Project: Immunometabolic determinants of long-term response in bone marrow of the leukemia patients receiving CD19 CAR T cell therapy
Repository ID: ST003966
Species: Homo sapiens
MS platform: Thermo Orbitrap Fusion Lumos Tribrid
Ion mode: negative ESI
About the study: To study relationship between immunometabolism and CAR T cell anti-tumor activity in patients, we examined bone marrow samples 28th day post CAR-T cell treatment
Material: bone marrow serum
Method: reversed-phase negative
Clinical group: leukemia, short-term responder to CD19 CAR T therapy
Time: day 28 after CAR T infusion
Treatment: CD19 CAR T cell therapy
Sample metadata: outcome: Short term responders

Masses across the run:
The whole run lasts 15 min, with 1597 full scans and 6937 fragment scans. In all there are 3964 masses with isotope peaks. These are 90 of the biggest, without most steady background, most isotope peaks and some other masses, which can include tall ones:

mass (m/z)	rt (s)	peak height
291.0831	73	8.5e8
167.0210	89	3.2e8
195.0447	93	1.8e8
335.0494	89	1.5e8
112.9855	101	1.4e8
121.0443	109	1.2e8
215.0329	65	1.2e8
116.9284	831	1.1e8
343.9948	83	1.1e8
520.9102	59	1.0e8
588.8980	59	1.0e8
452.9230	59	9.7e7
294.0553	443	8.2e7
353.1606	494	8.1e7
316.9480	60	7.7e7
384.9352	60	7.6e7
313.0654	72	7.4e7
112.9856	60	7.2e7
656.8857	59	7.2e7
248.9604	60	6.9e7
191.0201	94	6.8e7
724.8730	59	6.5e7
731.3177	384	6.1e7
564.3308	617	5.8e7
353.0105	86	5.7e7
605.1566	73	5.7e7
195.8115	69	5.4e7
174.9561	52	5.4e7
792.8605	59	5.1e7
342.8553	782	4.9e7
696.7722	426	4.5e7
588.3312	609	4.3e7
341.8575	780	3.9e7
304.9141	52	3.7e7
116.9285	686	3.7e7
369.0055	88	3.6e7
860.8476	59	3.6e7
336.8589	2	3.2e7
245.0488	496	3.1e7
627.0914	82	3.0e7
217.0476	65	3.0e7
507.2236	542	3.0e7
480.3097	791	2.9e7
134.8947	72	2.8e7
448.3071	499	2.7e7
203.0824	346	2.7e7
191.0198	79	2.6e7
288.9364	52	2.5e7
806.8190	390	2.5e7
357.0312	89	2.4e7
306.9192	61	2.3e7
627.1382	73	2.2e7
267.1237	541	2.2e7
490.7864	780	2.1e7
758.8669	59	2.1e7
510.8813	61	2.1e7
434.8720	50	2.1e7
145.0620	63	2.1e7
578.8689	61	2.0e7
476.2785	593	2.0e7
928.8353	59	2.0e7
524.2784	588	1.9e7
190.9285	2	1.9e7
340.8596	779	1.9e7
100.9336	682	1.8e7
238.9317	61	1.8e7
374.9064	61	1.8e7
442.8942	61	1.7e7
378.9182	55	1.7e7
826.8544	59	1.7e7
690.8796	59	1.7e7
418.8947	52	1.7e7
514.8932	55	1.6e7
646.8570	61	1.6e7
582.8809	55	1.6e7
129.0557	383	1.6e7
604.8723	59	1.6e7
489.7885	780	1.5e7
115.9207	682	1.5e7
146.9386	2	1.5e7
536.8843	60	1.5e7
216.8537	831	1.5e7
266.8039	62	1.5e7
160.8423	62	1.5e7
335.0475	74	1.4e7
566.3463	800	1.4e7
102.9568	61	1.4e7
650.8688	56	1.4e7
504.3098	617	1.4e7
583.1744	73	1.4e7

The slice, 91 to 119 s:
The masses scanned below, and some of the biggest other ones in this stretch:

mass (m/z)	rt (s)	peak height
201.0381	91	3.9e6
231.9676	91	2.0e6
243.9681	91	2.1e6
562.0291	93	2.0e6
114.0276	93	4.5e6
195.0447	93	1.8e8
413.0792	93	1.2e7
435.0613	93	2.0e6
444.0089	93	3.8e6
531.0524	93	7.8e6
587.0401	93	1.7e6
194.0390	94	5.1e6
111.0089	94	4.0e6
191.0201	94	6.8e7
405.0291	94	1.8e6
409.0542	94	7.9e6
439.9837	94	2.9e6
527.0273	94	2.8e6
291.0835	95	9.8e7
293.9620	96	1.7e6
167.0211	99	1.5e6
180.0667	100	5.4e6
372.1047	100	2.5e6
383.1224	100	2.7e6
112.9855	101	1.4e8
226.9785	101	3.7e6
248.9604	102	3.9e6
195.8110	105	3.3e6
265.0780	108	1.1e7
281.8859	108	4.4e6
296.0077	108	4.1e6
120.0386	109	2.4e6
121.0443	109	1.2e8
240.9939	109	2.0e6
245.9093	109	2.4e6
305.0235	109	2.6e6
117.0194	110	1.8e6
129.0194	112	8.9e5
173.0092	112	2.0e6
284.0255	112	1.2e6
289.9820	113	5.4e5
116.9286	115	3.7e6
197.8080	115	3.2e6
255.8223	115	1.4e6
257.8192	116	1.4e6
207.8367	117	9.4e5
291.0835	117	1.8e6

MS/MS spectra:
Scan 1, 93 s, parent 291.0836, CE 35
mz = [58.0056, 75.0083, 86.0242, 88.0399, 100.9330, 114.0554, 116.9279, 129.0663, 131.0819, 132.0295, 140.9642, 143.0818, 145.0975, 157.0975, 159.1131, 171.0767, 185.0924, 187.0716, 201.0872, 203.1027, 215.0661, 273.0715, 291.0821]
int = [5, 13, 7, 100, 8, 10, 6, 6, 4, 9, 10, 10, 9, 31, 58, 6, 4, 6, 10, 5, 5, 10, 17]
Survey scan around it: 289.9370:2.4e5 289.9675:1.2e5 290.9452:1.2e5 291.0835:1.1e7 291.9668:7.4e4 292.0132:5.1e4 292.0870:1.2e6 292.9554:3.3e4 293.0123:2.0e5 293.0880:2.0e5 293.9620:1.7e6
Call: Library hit: EDTA; C10H16N2O8; [M-H]-; N(CCN(CC(=O)O)CC(=O)O)(CC(=O)O)CC(=O)O. No standard was run, so an isomer is possible.
Fragment ions:
75.0083: C2H3O3-
86.0242: C3H4NO2-
88.0399: C3H6NO2-
114.0554: C5H8NO2- (C5H7NO6 lost)
129.0663: C5H9N2O2- (C5H6O6 lost)
131.0819: C5H11N2O2- (C5H4O6 lost)
132.0295: C4H6NO4- (*N(CC(=O)O)CC(=O)O)
143.0818: C6H11N2O2- (C4H4O6 lost)
145.0975: C6H13N2O2- (C4H2O6 lost)
157.0975: C7H13N2O2- (C3H2O6 lost)
159.1131: C7H15N2O2- (C3O6 lost)
171.0767: C7H11N2O3- (C3H4O5 lost)
185.0924: C8H13N2O3- (C2H2O5 lost)
187.0716: C7H11N2O4- (C3H4O4 lost)
201.0872: C8H13N2O4- (C2H2O4 lost)
203.1027: C8H15N2O4- (C2O4 lost)
215.0661: C8H11N2O5- (C2H4O3 lost)
273.0715: C10H13N2O7- (H2O lost)
291.0821: precursor

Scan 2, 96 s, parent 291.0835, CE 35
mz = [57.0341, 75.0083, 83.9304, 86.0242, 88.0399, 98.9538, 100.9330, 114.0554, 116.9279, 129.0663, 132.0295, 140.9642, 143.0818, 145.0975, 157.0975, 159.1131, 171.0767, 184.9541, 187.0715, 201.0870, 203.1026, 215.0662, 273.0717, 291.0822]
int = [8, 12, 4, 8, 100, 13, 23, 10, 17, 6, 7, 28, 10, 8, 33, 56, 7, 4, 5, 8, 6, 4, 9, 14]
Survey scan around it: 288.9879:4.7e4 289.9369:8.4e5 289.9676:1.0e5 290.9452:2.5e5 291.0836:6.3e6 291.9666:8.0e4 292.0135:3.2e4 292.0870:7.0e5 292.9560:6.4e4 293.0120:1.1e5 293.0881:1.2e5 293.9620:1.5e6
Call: Level 3: C10H16N2O8 | [M-H]- | EDTA or isomer | O=C(O)CN(CCN(CC(=O)O)CC(=O)O)CC(=O)O.
Fragment ions:
75.0083: C2H3O3-
86.0242: C3H4NO2-
88.0399: C3H6NO2-
114.0554: C5H8NO2- (C5H7NO6 lost)
129.0663: C5H9N2O2- (C5H6O6 lost)
132.0295: C4H6NO4- (C6H9NO4 lost)
143.0818: C6H11N2O2- (C4H4O6 lost)
145.0975: C6H13N2O2- (C4H2O6 lost)
157.0975: C7H13N2O2- (C3H2O6 lost)
159.1131: C7H15N2O2- (C3O6 lost)
171.0767: C7H11N2O3- (C3H4O5 lost)
187.0715: C7H11N2O4- (C3H4O4 lost)
201.0870: C8H13N2O4- (C2H2O4 lost)
203.1026: C8H15N2O4- (C2O4 lost)
215.0662: C8H11N2O5- (C2H4O3 lost)
273.0717: C10H13N2O7- (H2O lost)
291.0822: precursor

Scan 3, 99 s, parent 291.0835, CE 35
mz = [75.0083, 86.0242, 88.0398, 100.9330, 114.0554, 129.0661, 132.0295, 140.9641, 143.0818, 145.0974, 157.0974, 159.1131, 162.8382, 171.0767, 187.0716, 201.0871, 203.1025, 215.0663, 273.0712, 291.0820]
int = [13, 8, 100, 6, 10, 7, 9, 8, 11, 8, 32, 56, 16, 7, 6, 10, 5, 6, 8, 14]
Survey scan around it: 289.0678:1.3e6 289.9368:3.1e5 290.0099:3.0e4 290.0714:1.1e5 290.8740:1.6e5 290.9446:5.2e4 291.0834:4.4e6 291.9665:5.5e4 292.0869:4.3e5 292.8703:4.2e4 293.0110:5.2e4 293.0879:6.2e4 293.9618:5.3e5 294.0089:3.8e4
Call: C10H16N2O8, seen as [M-H]-. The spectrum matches EDTA, O=C(O)CN(CCN(CC(=O)O)CC(=O)O)CC(=O)O (MSI level 2).
Fragment ions:
75.0083: C2H3O3-
86.0242: C3H4NO2-
88.0398: C3H6NO2-
114.0554: C5H8NO2- (C5H7NO6 lost)
129.0661: C5H9N2O2- (C5H6O6 lost)
132.0295: C4H6NO4- (*N(CC(=O)O)CC(=O)O)
143.0818: C6H11N2O2- (C4H4O6 lost)
145.0974: C6H13N2O2- (C4H2O6 lost)
157.0974: C7H13N2O2- (C3H2O6 lost)
159.1131: C7H15N2O2- (C3O6 lost)
171.0767: C7H11N2O3- (C3H4O5 lost)
187.0716: C7H11N2O4- (C3H4O4 lost)
201.0871: C8H13N2O4- (C2H2O4 lost)
203.1025: C8H15N2O4- (C2O4 lost)
215.0663: C8H11N2O5- (C2H4O3 lost)
273.0712: C10H13N2O7- (H2O lost)
291.0820: precursor

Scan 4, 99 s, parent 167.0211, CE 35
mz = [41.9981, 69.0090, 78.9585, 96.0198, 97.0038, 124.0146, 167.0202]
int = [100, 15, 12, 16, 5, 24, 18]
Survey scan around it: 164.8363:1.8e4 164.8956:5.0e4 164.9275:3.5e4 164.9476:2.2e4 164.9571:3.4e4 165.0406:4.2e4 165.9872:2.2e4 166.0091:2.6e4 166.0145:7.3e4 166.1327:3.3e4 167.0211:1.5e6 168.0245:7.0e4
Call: Level 2: Uric acid | C5H4N4O3 | [M-H]- | Oc1nc(O)c2nc(O)[nH]c2n1 Stereochemistry is not determined.
Fragment ions:
41.9981: CNO- (C4H3N3O2 lost)
69.0090: C2HN2O- (C3H2N2O2 lost)
96.0198: C3H2N3O- (C2HNO2 lost)
97.0038: C3HN2O2- (C2H2N2O lost)
124.0146: C4H2N3O2- (HNCO lost)
167.0202: precursor

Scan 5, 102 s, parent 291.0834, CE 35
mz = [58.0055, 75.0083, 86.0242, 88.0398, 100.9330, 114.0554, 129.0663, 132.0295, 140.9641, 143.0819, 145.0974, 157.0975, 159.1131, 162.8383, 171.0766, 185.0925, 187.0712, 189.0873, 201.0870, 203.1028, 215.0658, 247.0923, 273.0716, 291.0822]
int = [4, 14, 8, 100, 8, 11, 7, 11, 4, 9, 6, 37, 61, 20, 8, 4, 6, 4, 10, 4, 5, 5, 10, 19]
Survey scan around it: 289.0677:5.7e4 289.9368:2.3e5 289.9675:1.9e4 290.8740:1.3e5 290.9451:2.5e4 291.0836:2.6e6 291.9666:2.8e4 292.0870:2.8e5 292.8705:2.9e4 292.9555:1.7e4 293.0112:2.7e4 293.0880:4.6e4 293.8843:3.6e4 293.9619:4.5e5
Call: Neutral formula C10H16N2O8 ([M-H]-); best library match EDTA, SMILES O=C(O)CN(CCN(CC(=O)O)CC(=O)O)CC(=O)O. A positional isomer or stereoisomer could give the same spectrum.
Fragment ions:
75.0083: C2H3O3-
86.0242: C3H4NO2-
88.0398: C3H6NO2-
114.0554: C5H8NO2- (C5H7NO6 lost)
129.0663: C5H9N2O2- (C5H6O6 lost)
132.0295: C4H6NO4- (*N(CC(=O)O)CC(=O)O)
143.0819: C6H11N2O2- (C4H4O6 lost)
145.0974: C6H13N2O2- (C4H2O6 lost)
157.0975: C7H13N2O2- (C3H2O6 lost)
159.1131: C7H15N2O2- (C3O6 lost)
171.0766: C7H11N2O3- (C3H4O5 lost)
185.0925: C8H13N2O3- (C2H2O5 lost)
187.0712: C7H11N2O4- (C3H4O4 lost)
201.0870: C8H13N2O4- (C2H2O4 lost)
203.1028: C8H15N2O4- (C2O4 lost)
215.0658: C8H11N2O5- (C2H4O3 lost)
247.0923: C9H15N2O6- (CO2 lost)
273.0716: C10H13N2O7- (H2O lost)
291.0822: precursor

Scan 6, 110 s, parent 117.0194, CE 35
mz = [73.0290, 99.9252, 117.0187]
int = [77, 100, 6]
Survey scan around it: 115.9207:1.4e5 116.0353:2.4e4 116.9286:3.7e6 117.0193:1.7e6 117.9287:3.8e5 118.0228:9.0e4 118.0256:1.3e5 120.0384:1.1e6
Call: Tentatively Succinic acid, O=C(O)CCC(=O)O (C4H6O4, [M-H]-). The spectrum may be mixed.

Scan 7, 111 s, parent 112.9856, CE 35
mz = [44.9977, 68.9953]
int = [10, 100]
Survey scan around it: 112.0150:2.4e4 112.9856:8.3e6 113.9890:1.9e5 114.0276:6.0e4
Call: Tentatively Trifluoroacetic acid, O=C(O)C(F)(F)F (C2HF3O2, [M-H]-).
Possible structures for C2HF3O2 [M-H]- (probability):
Trifluoroacetic acid, O=C(O)C(F)(F)F: 63%
not listed: 37%
Fragment ions:
68.9953: CF3- (CO2 lost)

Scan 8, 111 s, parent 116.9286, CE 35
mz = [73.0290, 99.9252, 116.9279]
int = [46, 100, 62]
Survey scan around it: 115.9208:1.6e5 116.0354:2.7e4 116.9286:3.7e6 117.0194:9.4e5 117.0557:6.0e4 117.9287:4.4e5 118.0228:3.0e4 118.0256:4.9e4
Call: Likely inorganic or metal-containing ion. A better scan would help confirm this.

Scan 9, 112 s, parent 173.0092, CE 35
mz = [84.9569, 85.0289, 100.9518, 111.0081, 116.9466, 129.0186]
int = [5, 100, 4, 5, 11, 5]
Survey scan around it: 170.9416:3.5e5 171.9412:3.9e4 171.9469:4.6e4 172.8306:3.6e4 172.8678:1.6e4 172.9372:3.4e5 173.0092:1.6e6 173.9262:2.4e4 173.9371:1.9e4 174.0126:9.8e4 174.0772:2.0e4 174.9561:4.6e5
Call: [M-H]- of C6H6O6, probably Aconitic acid, O=C(O)C=C(CC(=O)O)C(=O)O.
Possible structures for C6H6O6 [M-H]- (probability):
Aconitic acid, O=C(O)C=C(CC(=O)O)C(=O)O: 79%
3,4-dihydroxyhexa-2,4-dienedioic acid, O=C(O)C=C(O)C(O)=CC(=O)O: 6%
not listed: 15%
Fragment ions:
85.0289: C4H5O2- (C2O4 lost)
111.0081: C5H3O3- (CH2O3 lost)
129.0186: C5H5O4- (CO2 lost)

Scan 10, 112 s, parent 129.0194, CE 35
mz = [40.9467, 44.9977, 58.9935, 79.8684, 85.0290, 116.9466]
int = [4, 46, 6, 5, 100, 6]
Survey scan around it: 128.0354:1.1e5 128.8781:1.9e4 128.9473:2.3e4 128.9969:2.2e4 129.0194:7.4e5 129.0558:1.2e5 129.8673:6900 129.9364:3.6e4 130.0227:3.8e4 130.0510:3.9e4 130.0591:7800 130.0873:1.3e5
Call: Tentatively Itaconic acid, C=C(CC(=O)O)C(=O)O (C5H6O4, [M-H]-).
Possible structures for C5H6O4 [M-H]- (probability):
Itaconic acid, C=C(CC(=O)O)C(=O)O: 53%
Citraconic acid, CC(=CC(=O)O)C(=O)O: 5%
not listed: 42%
Fragment ions:
44.9977: CHO2- (C4H4O2 lost)
85.0290: C4H5O2- (CO2 lost)

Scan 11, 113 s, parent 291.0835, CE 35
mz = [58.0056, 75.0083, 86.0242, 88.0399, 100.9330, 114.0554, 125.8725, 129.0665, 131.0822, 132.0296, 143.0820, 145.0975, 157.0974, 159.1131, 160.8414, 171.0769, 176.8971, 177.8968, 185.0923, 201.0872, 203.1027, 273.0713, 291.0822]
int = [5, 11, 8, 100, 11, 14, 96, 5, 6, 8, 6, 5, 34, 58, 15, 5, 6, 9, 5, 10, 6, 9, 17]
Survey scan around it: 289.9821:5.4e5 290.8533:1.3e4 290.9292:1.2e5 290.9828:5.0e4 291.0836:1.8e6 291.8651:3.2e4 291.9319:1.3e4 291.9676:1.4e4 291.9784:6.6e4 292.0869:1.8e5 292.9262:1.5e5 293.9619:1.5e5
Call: [M-H]- of C10H16N2O8, probably EDTA, O=C(O)CN(CCN(CC(=O)O)CC(=O)O)CC(=O)O.
Possible structures for C10H16N2O8 [M-H]- (probability):
EDTA, O=C(O)CN(CCN(CC(=O)O)CC(=O)O)CC(=O)O: 80%
CC(N(CC(=O)O)CC(=O)O)N(CC(=O)O)CC(=O)O: 5%
not listed: 15%
Fragment ions:
75.0083: C2H3O3-
86.0242: C3H4NO2-
88.0399: C3H6NO2-
114.0554: C5H8NO2- (C5H7NO6 lost)
129.0665: C5H9N2O2- (C5H6O6 lost)
131.0822: C5H11N2O2- (C5H4O6 lost)
132.0296: C4H6NO4- (*N(CC(=O)O)CC(=O)O)
143.0820: C6H11N2O2- (C4H4O6 lost)
145.0975: C6H13N2O2- (C4H2O6 lost)
157.0974: C7H13N2O2- (C3H2O6 lost)
159.1131: C7H15N2O2- (C3O6 lost)
171.0769: C7H11N2O3- (C3H4O5 lost)
185.0923: C8H13N2O3- (C2H2O5 lost)
201.0872: C8H13N2O4- (C2H2O4 lost)
203.1027: C8H15N2O4- (C2O4 lost)
273.0713: C10H13N2O7- (H2O lost)
291.0822: precursor

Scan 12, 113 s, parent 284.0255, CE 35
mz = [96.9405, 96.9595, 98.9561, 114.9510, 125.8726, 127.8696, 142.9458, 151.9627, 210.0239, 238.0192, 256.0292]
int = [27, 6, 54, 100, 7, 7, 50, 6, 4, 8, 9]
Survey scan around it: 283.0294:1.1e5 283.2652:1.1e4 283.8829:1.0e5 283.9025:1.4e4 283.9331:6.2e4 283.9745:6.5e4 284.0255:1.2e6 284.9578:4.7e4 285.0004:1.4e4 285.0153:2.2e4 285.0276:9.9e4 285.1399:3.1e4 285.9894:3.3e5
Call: Likely inorganic or metal-containing ion.

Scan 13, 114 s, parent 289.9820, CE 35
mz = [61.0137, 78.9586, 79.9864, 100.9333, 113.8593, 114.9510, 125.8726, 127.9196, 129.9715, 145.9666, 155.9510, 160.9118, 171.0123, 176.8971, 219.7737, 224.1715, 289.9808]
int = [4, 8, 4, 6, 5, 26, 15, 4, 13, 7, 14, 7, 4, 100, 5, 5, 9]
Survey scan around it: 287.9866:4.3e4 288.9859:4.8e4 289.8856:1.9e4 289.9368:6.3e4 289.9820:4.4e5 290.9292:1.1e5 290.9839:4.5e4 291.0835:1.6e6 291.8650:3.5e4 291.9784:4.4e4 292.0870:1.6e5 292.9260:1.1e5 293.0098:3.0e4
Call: Likely inorganic or metal-containing ion.

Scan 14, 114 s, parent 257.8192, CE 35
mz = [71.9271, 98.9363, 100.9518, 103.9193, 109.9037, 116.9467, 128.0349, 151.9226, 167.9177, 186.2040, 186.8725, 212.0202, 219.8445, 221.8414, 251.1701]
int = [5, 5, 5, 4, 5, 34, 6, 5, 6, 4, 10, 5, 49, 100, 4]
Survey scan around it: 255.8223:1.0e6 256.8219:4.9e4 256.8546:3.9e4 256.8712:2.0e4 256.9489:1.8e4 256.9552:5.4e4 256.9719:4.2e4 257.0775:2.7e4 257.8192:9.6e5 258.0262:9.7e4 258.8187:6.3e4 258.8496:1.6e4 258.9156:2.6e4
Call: Likely inorganic or metal-containing ion.

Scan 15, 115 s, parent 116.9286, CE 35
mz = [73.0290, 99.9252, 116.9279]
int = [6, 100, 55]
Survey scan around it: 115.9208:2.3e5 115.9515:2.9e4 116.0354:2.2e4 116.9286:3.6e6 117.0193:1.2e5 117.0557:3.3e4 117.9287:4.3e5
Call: Likely inorganic or metal-containing ion. A better scan would help confirm this.

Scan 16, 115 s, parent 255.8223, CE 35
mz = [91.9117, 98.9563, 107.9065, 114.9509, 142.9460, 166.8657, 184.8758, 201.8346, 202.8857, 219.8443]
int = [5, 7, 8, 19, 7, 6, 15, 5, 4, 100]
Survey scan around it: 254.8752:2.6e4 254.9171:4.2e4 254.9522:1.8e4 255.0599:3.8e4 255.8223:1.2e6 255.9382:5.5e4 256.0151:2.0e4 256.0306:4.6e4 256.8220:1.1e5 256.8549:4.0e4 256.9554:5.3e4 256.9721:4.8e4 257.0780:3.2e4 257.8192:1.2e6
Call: Likely inorganic or metal-containing ion.

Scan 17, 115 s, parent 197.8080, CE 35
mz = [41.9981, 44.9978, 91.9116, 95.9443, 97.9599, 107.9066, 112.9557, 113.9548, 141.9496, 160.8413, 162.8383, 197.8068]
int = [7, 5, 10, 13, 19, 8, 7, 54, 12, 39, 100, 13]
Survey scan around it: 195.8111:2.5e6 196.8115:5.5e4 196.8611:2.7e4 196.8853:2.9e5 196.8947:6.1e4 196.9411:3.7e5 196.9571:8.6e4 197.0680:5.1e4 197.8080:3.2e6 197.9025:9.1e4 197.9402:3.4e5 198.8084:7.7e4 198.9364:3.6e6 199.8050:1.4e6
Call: Likely inorganic or metal-containing ion.

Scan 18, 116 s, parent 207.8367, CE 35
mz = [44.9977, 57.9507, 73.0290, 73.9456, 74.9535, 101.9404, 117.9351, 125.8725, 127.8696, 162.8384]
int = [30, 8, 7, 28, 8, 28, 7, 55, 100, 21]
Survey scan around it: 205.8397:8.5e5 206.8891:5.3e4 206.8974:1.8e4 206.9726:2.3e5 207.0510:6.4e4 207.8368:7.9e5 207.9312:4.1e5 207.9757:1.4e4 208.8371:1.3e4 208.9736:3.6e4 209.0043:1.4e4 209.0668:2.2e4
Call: Likely inorganic or metal-containing ion.

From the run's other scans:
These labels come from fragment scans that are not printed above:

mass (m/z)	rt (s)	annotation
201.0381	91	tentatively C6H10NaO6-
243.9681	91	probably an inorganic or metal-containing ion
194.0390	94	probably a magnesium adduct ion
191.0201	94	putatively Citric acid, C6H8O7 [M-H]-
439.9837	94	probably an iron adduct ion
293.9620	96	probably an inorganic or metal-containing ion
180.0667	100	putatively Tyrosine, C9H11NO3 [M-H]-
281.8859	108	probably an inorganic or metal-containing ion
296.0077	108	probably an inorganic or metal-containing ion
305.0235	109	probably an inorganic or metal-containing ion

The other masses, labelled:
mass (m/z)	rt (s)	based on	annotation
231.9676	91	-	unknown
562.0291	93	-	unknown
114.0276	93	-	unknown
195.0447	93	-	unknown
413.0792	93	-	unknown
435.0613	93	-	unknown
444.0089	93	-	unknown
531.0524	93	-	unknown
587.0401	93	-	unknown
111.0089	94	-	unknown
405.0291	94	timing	probably [2M+Na-2H]- of the molecule that gives 191.0201 (putatively Citric acid)
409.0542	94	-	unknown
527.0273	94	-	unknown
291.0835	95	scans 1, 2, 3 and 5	putatively EDTA, C10H16N2O8 [M-H]-, usually a lab contaminant
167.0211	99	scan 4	putatively Uric acid, C5H4N4O3 [M-H]-
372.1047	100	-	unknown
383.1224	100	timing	probably [2M+Na-2H]- of the molecule that gives 180.0667 (putatively Tyrosine)
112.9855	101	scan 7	tentatively Trifluoroacetic acid, C2HF3O2 [M-H]-, usually a lab contaminant
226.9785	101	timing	probably [2M-H]- of the molecule that gives 112.9855 (tentatively Trifluoroacetic acid), usually a lab contaminant
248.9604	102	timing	probably [2M+Na-2H]- of the molecule that gives 112.9855 (tentatively Trifluoroacetic acid), usually a lab contaminant
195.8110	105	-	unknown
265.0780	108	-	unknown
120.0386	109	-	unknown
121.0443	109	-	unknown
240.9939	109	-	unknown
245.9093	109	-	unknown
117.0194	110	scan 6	tentatively Succinic acid, C4H6O4 [M-H]- (the spectrum may be mixed)
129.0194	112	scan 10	tentatively Itaconic acid, C5H6O4 [M-H]-
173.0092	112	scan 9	likely Aconitic acid, C6H6O6 [M-H]-
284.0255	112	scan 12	probably an inorganic or metal-containing ion
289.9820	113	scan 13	probably an inorganic or metal-containing ion
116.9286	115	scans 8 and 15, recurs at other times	probably an inorganic or metal-containing ion (perhaps background, or a peak's tail)
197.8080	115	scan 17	probably an inorganic or metal-containing ion
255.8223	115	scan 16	probably an inorganic or metal-containing ion
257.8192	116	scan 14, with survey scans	probably an isotope peak of 255.8223
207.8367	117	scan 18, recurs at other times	probably an inorganic or metal-containing ion (perhaps background, or a peak's tail)
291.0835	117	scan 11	likely EDTA, C10H16N2O8 [M-H]-, usually a lab contaminant

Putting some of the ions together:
- At 94 s, 2 masses probably come from one molecule, putatively Citric acid (C6H8O7): 191.0201 [M-H]- and 405.0291 [2M+Na-2H]-.
- At 100 s, 2 masses probably come from one molecule, putatively Tyrosine (C9H11NO3): 180.0667 [M-H]- and 383.1224 [2M+Na-2H]-.
- At 101 s, 3 masses probably come from one molecule, tentatively Trifluoroacetic acid (C2HF3O2), usually a lab contaminant: 112.9855 [M-H]-, 226.9785 [2M-H]- and 248.9604 [2M+Na-2H]-.